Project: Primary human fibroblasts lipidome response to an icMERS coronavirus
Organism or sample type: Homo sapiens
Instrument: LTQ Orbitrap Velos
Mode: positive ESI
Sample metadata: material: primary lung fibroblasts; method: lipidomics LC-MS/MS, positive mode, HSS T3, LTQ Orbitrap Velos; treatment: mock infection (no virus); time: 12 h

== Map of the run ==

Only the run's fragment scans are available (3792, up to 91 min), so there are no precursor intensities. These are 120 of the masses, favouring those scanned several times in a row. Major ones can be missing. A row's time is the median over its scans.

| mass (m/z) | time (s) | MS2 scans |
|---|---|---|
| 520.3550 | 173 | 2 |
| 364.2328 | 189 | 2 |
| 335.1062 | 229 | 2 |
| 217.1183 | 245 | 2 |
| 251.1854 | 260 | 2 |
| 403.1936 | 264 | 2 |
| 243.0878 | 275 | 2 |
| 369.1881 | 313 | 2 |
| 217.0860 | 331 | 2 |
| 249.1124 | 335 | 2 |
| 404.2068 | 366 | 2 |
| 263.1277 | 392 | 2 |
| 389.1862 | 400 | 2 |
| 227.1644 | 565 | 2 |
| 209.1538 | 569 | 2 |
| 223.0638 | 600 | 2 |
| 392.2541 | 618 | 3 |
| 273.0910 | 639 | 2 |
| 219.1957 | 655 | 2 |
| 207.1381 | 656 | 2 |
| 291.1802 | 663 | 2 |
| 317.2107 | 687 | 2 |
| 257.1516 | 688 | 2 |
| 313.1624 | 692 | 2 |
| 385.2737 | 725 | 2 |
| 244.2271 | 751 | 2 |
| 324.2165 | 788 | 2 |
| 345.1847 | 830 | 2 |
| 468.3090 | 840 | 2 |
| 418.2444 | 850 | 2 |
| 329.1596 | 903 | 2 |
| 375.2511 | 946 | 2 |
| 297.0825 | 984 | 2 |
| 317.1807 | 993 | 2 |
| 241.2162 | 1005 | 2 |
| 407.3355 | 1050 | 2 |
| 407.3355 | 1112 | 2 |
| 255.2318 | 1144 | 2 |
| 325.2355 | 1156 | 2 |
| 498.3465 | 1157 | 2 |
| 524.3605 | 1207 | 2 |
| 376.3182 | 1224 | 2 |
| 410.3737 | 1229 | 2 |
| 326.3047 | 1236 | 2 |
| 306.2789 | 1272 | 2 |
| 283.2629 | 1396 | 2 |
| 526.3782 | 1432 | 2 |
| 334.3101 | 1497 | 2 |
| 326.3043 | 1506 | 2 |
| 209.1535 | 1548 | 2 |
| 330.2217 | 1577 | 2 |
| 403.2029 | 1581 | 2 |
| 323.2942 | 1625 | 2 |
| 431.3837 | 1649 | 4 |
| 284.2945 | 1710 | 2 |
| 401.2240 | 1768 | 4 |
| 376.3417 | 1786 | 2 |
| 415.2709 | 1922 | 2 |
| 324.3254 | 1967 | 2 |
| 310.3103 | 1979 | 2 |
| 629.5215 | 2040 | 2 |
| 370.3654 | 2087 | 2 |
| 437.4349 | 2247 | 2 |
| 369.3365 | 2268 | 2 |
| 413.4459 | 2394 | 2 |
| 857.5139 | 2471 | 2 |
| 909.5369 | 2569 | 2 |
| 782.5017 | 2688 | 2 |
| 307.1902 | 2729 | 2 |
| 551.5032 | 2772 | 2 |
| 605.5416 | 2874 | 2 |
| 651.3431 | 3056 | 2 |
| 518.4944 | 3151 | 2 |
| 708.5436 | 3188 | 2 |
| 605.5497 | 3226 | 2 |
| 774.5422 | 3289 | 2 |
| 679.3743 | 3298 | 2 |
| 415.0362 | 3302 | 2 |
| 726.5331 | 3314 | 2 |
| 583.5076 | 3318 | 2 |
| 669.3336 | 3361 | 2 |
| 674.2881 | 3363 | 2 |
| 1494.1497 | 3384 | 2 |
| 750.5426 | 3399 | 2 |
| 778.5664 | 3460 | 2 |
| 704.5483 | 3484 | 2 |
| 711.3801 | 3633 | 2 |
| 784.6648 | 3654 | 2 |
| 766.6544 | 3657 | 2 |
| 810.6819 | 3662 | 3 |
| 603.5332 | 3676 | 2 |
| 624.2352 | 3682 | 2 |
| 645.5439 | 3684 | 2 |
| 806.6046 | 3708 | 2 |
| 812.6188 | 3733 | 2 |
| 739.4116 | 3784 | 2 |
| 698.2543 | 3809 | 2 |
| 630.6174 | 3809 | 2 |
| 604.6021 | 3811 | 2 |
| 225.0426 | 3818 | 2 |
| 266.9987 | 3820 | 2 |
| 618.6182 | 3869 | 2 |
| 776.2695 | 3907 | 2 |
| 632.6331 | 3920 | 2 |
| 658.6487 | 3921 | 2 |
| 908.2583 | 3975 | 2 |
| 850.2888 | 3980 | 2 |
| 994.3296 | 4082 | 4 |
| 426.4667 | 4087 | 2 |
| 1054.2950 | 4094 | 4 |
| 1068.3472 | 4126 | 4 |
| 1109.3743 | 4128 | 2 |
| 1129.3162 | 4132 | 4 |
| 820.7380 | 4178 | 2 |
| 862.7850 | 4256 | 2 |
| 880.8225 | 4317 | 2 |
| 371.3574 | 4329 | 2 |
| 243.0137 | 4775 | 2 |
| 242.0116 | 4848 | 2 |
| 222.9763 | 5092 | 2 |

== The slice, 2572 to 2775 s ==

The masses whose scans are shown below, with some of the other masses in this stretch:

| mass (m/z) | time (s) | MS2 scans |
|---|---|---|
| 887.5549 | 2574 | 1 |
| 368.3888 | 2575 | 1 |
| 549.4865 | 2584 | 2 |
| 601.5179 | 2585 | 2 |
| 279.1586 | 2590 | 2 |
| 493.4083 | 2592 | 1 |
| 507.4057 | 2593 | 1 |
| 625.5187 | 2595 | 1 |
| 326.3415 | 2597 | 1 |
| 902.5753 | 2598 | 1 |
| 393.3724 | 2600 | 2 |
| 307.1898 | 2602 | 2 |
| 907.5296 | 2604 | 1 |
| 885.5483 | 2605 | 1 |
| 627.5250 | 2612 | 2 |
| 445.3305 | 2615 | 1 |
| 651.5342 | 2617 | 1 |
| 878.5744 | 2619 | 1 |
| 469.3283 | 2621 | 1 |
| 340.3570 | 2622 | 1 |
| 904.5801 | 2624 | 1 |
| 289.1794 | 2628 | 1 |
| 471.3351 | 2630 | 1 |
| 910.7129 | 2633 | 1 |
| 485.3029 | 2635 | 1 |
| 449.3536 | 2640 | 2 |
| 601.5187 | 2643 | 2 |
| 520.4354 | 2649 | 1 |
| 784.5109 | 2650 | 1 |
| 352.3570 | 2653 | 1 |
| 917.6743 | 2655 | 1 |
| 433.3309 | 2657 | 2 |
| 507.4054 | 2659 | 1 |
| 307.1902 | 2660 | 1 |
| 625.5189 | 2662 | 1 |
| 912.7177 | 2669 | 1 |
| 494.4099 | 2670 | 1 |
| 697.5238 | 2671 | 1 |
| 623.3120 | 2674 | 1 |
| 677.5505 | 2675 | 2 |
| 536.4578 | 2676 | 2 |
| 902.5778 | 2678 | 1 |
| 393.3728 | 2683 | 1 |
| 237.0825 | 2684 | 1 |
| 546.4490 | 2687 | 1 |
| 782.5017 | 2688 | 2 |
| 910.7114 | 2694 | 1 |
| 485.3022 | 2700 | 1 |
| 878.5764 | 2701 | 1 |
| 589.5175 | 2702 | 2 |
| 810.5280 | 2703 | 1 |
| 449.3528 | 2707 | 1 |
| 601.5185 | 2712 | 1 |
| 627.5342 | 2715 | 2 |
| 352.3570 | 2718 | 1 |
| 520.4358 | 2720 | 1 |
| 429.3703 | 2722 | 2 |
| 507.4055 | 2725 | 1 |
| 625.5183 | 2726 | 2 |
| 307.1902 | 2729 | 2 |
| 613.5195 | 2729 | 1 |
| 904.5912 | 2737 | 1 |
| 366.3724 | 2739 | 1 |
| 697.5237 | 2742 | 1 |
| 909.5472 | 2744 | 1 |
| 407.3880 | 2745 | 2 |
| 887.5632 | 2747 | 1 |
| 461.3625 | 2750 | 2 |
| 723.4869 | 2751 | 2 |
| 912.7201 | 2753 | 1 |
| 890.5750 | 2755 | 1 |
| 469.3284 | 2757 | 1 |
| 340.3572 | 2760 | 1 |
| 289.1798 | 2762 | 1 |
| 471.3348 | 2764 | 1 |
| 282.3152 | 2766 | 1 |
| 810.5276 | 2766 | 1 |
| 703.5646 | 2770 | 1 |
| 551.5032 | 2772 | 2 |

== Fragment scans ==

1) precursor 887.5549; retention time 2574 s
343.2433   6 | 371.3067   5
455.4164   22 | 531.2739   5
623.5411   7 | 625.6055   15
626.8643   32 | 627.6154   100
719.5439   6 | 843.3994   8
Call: Ion formula probably C47H82O13P+. What was isolated is the M+2 isotope of that ion.

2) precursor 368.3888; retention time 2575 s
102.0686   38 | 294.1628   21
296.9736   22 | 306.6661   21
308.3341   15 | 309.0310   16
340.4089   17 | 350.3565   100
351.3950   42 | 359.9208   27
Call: Formula: undetermined. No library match.

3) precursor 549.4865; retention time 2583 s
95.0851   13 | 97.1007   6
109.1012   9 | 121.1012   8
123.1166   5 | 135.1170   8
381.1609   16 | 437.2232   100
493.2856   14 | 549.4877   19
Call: Composition C35H65O4+; not identified further. This scan alone may not settle the call. Much of the strong signal is not assigned to this ion.

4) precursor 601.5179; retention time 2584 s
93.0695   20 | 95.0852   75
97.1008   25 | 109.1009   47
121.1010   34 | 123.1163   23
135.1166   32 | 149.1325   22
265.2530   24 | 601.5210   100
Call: C39H69O4+; most likely C39H70O5 as [M+H-H2O]+. No structure assigned. Estimated probability 0.81.
Peak formulas, by exact mass: 601.5210 = C39H69O4+ (precursor); 265.2530 = C18H33O+; 149.1325 = C11H17+; 135.1166 = C10H15+; 123.1163 = C9H15+; 121.1010 = C9H13+; 109.1009 = C8H13+; 97.1008 = C7H13+; 95.0852 = C7H11+; 93.0695 = C7H9+

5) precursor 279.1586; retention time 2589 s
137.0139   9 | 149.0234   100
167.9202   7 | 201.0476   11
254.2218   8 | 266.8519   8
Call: C16H23O4+; most likely C16H22O4 as [M+H]+. No structure assigned. Estimated probability 0.96. Class: Benzene and substituted derivatives.
Peak formulas, by exact mass: 149.0234 = C8H5O3+

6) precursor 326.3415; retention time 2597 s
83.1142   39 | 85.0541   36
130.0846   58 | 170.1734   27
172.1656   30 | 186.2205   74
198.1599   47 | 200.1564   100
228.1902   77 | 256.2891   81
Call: Ion formula probably C21H44NO+. Much of the strong signal is not assigned to this ion.

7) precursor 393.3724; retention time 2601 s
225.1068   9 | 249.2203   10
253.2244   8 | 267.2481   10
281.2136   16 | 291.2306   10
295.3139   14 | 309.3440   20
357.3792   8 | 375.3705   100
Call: Ion formula probably C26H49O2+. This scan alone may not settle the call. Much of the strong signal is not assigned to this ion.

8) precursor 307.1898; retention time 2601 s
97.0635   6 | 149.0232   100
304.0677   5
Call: C18H27O4+; most likely C18H26O4 as [M+H]+. No structure assigned. Estimated probability 0.78. Class: Benzene and substituted derivatives.
Peak formulas, by exact mass: 149.0232 = C8H5O3+

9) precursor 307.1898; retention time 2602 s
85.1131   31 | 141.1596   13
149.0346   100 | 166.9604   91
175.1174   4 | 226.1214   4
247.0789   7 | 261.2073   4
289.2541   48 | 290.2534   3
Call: Composition C18H27O4+; not identified further. This scan alone may not settle the call. Much of the strong signal is not assigned to this ion.

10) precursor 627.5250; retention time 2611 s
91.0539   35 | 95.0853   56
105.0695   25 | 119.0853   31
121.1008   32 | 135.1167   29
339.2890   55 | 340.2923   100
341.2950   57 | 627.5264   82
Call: Low-mass fragments fit 135.1167 C10H15+, 121.1008 C9H13+, 119.0853 C9H11+, 105.0695 C8H9+, 95.0853 C7H11+, 91.0539 C7H7+. Commonly read as 91.0539 (benzyl or tropylium), though other structures fit. Formula: undetermined. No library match.

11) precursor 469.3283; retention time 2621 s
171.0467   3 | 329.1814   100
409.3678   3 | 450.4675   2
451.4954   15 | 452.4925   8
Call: Ion formula probably C28H46NaO4+. This scan alone may not settle the call. Much of the strong signal is not assigned to this ion.

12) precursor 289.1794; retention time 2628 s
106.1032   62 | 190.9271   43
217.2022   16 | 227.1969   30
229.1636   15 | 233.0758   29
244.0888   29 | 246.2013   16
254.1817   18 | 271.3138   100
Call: Ion formula probably C18H25O3+. Another ion of the same compound would help confirm this. Much of the strong signal is not assigned to this ion.

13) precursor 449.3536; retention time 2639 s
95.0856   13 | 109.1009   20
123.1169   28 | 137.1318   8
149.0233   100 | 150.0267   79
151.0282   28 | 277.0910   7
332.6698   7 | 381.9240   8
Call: Low-mass fragments fit 137.1318 C10H17+, 123.1169 C9H15+, 109.1009 C8H13+, 95.0856 C7H11+. Formula: undetermined. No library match.

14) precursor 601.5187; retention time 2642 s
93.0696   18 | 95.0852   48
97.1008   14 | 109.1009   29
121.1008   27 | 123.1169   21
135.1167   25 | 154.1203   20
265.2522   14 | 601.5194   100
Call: C39H69O4+; most likely C39H70O5 as [M+H-H2O]+. No structure assigned. Estimated probability 0.81.
Peak formulas, by exact mass: 601.5194 = C39H69O4+ (precursor); 265.2522 = C18H33O+; 135.1167 = C10H15+; 123.1169 = C9H15+; 121.1008 = C9H13+; 109.1009 = C8H13+; 97.1008 = C7H13+; 95.0852 = C7H11+; 93.0696 = C7H9+

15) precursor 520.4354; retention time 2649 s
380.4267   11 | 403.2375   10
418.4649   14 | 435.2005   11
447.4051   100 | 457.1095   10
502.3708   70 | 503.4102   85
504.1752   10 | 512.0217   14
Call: Ion formula probably C32H58NO4+. Estimated probability 0.81.
Peak formulas, by exact mass: 503.4102 = C32H55O4+ (loss of NH3); 447.4051 = C29H53NO2+•

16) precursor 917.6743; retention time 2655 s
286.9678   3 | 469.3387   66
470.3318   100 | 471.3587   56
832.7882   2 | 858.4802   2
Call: Ion formula probably C56H92NaO8+. What was isolated is the M+2 isotope of that ion.

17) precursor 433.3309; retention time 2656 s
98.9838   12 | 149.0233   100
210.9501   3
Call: Ion formula probably C27H45O4+. Estimated probability 0.58.
Chance of each structure for C27H44O4 [M+H]+: 2-O-decyl 1-O-nonyl benzene-1,2-dicarboxylate, CCCCCCCCCCOC(=O)c1ccccc1C(=O)OCCCCCCCCC: 0.16; something else: 0.84
Peak formulas, by exact mass: 149.0233 = C8H5O3+

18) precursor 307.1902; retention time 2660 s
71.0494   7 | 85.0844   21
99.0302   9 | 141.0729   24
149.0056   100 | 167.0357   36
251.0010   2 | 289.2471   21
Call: Composition C18H27O4+; not identified further. This scan alone may not settle the call. Much of the strong signal is not assigned to this ion.

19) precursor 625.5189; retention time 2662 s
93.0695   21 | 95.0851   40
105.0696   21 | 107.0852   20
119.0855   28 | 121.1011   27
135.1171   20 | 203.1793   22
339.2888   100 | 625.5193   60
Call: C41H69O4+; most likely C41H70O5 as [M+H-H2O]+. No structure assigned. Estimated probability 0.97. Class: Glycerolipids.
Peak formulas, by exact mass: 625.5193 = C41H69O4+ (precursor); 339.2888 = C21H39O3+; 203.1793 = C15H23+; 135.1171 = C10H15+; 121.1011 = C9H13+; 119.0855 = C9H11+; 107.0852 = C8H11+; 105.0696 = C8H9+; 95.0851 = C7H11+; 93.0695 = C7H9+

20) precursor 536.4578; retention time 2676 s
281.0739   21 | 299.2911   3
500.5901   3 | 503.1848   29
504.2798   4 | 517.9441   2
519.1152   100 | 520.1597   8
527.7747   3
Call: Reads as siloxane background ion. This scan alone may not settle the call. Estimated probability 0.93.

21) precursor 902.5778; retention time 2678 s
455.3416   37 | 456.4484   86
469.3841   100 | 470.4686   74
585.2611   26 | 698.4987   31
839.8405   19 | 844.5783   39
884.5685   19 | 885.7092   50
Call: Ion formula probably C47H85NO13P+. Another ion of the same compound would help confirm this.

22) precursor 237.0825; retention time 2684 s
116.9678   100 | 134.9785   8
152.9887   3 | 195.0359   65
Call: Reads as inorganic or metal-containing ion. Estimated probability 0.93.

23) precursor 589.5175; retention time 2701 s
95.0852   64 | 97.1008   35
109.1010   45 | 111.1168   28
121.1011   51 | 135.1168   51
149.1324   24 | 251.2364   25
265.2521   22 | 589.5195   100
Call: C38H69O4+; most likely C38H70O5 as [M+H-H2O]+. No structure assigned. Estimated probability 0.93. Class: Glycerolipids.
Peak formulas, by exact mass: 589.5195 = C38H69O4+ (precursor); 265.2521 = C18H33O+; 251.2364 = C17H31O+; 149.1324 = C11H17+; 135.1168 = C10H15+; 121.1011 = C9H13+; 111.1168 = C8H15+; 109.1010 = C8H13+; 97.1008 = C7H13+; 95.0852 = C7H11+

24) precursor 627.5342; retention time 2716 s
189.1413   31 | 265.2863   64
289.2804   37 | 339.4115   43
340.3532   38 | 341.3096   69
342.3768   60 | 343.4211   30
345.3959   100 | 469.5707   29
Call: Ion formula probably C41H71O4+. This scan alone may not settle the call. Much of the strong signal is not assigned to this ion.

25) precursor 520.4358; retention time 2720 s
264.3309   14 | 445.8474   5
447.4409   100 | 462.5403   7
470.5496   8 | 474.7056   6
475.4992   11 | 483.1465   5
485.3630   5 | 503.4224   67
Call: Ion formula probably C32H58NO4+.

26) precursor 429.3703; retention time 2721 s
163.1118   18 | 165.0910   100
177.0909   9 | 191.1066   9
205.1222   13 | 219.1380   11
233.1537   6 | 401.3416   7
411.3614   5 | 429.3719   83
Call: Composition C29H49O2+; not identified further. Estimated probability 0.99. Class: Prenol lipids.
Chance of each structure for C29H48O2 [M+H]+: Cc1c(C)c2c(c(C)c1O)C=CC(C)(CCCC(C)CCCC(C)CCCC(C)C)O2: 0.27; C=C(C)C(CCC(C)CCCC(C)C)CCC1(C)CCc2c(C)c(O)c(C)c(C)c2O1: 0.04; something else: 0.69
Peak formulas, by exact mass: 429.3719 = C29H49O2+ (precursor); 411.3614 = C29H47O+ (loss of H2O); 401.3416 = C27H45O2+ (loss of C2H4); 233.1537 = C15H21O2+; 219.1380 = C14H19O2+; 205.1222 = C13H17O2+; 191.1066 = C12H15O2+; 177.0909 = C11H13O2+; 165.0910 = C10H13O2+; 163.1118 = C11H15O+

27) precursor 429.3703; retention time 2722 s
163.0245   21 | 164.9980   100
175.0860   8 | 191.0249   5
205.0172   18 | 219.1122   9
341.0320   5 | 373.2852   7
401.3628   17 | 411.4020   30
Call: Composition C29H49O2+; not identified further. This scan alone may not settle the call. Much of the strong signal is not assigned to this ion.

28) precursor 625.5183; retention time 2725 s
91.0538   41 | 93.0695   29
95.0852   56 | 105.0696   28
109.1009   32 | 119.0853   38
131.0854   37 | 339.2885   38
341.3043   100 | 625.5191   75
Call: C41H69O4+; most likely C41H70O5 as [M+H-H2O]+. No structure assigned. Estimated probability 0.95. Class: Glycerolipids.
Peak formulas, by exact mass: 625.5191 = C41H69O4+ (precursor); 341.3043 = C21H41O3+; 339.2885 = C21H39O3+; 131.0854 = C10H11+; 119.0853 = C9H11+; 109.1009 = C8H13+; 105.0696 = C8H9+; 95.0852 = C7H11+; 93.0695 = C7H9+; 91.0538 = C7H7+

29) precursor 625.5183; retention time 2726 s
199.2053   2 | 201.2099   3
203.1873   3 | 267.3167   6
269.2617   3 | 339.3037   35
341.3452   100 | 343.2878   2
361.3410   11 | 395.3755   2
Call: Composition C41H69O4+; not identified further. This scan alone may not settle the call. Much of the strong signal is not assigned to this ion.

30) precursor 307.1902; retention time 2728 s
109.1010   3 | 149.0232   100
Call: C18H27O4+; most likely C18H26O4 as [M+H]+. No structure assigned. Estimated probability 0.91. Class: Benzene and substituted derivatives.
Peak formulas, by exact mass: 149.0232 = C8H5O3+

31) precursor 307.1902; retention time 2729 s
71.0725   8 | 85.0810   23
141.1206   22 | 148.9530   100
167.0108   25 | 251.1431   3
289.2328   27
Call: Composition C18H27O4+; not identified further. This scan alone may not settle the call. Much of the strong signal is not assigned to this ion.

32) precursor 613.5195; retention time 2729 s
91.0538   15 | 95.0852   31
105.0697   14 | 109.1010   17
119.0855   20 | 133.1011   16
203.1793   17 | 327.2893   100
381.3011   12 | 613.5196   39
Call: Ion formula probably C40H69O4+.
Peak formulas, by exact mass: 613.5196 = C40H69O4+ (precursor); 327.2893 = C20H39O3+; 203.1793 = C15H23+; 133.1011 = C10H13+; 119.0855 = C9H11+; 109.1010 = C8H13+; 105.0697 = C8H9+; 95.0852 = C7H11+; 91.0538 = C7H7+

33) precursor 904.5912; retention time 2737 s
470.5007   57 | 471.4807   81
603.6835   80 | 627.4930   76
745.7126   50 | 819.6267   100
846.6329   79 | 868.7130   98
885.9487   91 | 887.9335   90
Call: Ion formula probably C47H87NO13P+. Another ion of the same compound would help confirm this.

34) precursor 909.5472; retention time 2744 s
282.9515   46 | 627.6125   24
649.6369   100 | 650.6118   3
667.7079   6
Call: Ion formula probably C47H83NaO13P+. This scan alone may not settle the call. Much of the strong signal is not assigned to this ion.

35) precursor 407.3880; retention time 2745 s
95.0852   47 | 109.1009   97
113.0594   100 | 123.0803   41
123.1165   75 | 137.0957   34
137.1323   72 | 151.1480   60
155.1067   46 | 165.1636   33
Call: Composition C27H51O2+; not identified further. Estimated probability 0.94.
Peak formulas, by exact mass: 165.1636 = C12H21+; 155.1067 = C9H15O2+; 151.1480 = C11H19+; 137.1323 = C10H17+; 137.0957 = C9H13O+; 123.1165 = C9H15+; 123.0803 = C8H11O+; 113.0594 = C6H9O2+; 109.1009 = C8H13+; 95.0852 = C7H11+

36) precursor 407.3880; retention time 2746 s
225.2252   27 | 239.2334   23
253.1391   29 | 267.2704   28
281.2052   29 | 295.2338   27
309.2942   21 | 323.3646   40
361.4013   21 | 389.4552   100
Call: Composition C27H51O2+; not identified further. This scan alone may not settle the call. Much of the strong signal is not assigned to this ion.

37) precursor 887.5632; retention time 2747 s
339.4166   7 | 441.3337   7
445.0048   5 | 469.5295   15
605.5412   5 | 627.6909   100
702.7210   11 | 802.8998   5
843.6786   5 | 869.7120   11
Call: Ion formula probably C47H84O13P+. Another ion of the same compound would help confirm this. Much of the strong signal is not assigned to this ion.

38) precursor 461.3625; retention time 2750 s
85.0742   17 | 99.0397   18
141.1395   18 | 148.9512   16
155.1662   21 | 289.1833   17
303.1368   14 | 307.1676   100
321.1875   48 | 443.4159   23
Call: Ion formula probably C29H49O4+. This scan alone may not settle the call. Much of the strong signal is not assigned to this ion.

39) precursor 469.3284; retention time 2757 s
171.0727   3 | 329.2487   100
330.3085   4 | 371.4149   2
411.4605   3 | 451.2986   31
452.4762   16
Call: Ion formula probably C28H46NaO4+. This scan alone may not settle the call.

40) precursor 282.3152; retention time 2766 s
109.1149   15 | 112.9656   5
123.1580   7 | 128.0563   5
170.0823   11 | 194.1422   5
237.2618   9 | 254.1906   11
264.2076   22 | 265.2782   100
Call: Ion formula probably C19H40N+. This scan alone may not settle the call.

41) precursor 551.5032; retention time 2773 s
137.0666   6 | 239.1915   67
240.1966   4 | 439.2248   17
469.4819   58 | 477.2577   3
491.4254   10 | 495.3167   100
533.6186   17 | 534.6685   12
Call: Composition C35H67O4+; not identified further. This scan alone may not settle the call. Much of the strong signal is not assigned to this ion.

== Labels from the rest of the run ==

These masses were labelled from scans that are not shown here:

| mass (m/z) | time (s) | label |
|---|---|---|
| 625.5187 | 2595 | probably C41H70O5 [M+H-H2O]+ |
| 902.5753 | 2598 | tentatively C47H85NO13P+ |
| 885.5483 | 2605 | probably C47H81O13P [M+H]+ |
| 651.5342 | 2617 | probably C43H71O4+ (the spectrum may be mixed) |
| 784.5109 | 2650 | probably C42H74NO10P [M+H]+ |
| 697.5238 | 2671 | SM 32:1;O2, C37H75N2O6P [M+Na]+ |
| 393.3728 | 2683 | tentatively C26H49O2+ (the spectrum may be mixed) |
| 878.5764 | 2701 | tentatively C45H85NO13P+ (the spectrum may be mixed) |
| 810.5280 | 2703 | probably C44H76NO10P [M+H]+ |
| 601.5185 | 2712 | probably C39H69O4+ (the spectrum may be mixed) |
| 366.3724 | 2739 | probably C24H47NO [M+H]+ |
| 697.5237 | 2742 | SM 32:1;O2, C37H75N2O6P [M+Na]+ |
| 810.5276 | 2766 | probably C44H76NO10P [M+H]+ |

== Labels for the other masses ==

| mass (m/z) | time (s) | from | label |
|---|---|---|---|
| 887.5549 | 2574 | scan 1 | perhaps an isotope peak of C47H82O13P+ |
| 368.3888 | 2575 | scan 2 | not assigned |
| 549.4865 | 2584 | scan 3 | probably C35H65O4+ (the spectrum may be mixed) |
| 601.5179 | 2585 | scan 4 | probably C39H70O5 [M+H-H2O]+ |
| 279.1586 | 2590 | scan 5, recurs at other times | probably C16H22O4 [M+H]+ (perhaps background, or a peak's tail) |
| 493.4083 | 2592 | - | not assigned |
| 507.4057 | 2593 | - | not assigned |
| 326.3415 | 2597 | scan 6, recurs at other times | tentatively C21H44NO+ (the spectrum may be mixed) (perhaps background, or a peak's tail) |
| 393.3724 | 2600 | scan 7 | tentatively C26H49O2+ (the spectrum may be mixed) |
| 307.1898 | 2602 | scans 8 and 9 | probably C18H26O4 [M+H]+ |
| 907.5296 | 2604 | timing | probably [M+Na]+ of the molecule that gives 885.5483 (C47H81O13P) |
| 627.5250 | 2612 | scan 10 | not assigned |
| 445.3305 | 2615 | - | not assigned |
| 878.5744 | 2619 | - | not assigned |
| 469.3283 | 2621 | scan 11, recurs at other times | tentatively C28H46NaO4+ (the spectrum may be mixed) (perhaps background, or a peak's tail) |
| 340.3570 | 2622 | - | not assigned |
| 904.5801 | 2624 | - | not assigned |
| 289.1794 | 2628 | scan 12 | tentatively C18H25O3+ (the spectrum may be mixed) |
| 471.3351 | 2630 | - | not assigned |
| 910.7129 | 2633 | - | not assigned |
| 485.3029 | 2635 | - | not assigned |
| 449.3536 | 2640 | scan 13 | not assigned |
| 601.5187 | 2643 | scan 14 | probably C39H70O5 [M+H-H2O]+ |
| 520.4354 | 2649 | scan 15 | tentatively C32H58NO4+ |
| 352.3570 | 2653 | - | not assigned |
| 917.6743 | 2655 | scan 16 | perhaps an isotope peak of C56H92NaO8+ |
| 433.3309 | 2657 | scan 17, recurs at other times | tentatively C27H45O4+ (perhaps background, or a peak's tail) |
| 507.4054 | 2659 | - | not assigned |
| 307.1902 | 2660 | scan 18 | probably C18H27O4+ (the spectrum may be mixed) |
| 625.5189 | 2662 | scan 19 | probably C41H70O5 [M+H-H2O]+ |
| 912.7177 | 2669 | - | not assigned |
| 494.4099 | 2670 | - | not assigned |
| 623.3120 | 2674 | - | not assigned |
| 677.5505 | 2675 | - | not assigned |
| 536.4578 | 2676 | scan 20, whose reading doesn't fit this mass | not assigned |
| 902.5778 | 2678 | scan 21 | tentatively C47H85NO13P+ |
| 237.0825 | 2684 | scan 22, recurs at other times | probably an inorganic or metal-containing ion (perhaps background, or a peak's tail) |
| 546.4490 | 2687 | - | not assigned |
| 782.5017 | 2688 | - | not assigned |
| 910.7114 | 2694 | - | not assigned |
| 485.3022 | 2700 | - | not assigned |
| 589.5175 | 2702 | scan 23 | probably C38H70O5 [M+H-H2O]+ |
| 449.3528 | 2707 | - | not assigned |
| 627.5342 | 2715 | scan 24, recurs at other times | tentatively C41H71O4+ (the spectrum may be mixed) (perhaps background, or a peak's tail) |
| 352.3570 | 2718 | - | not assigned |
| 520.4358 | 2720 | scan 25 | tentatively C32H58NO4+ |
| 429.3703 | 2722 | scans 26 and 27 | C29H49O2+ |
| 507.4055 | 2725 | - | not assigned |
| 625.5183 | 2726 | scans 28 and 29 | probably C41H70O5 [M+H-H2O]+ |
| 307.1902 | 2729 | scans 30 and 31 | probably C18H26O4 [M+H]+ |
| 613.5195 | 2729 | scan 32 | tentatively C40H69O4+ |
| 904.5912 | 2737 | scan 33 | tentatively C47H87NO13P+ |
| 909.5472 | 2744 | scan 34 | tentatively C47H83NaO13P+ (the spectrum may be mixed) |
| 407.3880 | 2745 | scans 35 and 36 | C27H51O2+ |
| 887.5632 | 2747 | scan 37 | tentatively C47H84O13P+ (the spectrum may be mixed) |
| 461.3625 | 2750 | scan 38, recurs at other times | tentatively C29H49O4+ (the spectrum may be mixed) (perhaps background, or a peak's tail) |
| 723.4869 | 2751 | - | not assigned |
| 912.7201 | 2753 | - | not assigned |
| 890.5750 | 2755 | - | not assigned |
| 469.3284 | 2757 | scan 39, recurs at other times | tentatively C28H46NaO4+ (perhaps background, or a peak's tail) |
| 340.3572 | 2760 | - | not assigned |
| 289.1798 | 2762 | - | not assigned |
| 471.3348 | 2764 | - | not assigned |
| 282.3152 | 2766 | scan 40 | tentatively C19H40N+ |
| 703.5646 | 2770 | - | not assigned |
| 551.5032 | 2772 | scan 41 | probably C35H67O4+ (the spectrum may be mixed) |

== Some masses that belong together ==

- At 2605 s, 2 masses probably come from one molecule, C47H81O13P: 885.5483 [M+H]+ and 907.5296 [M+Na]+.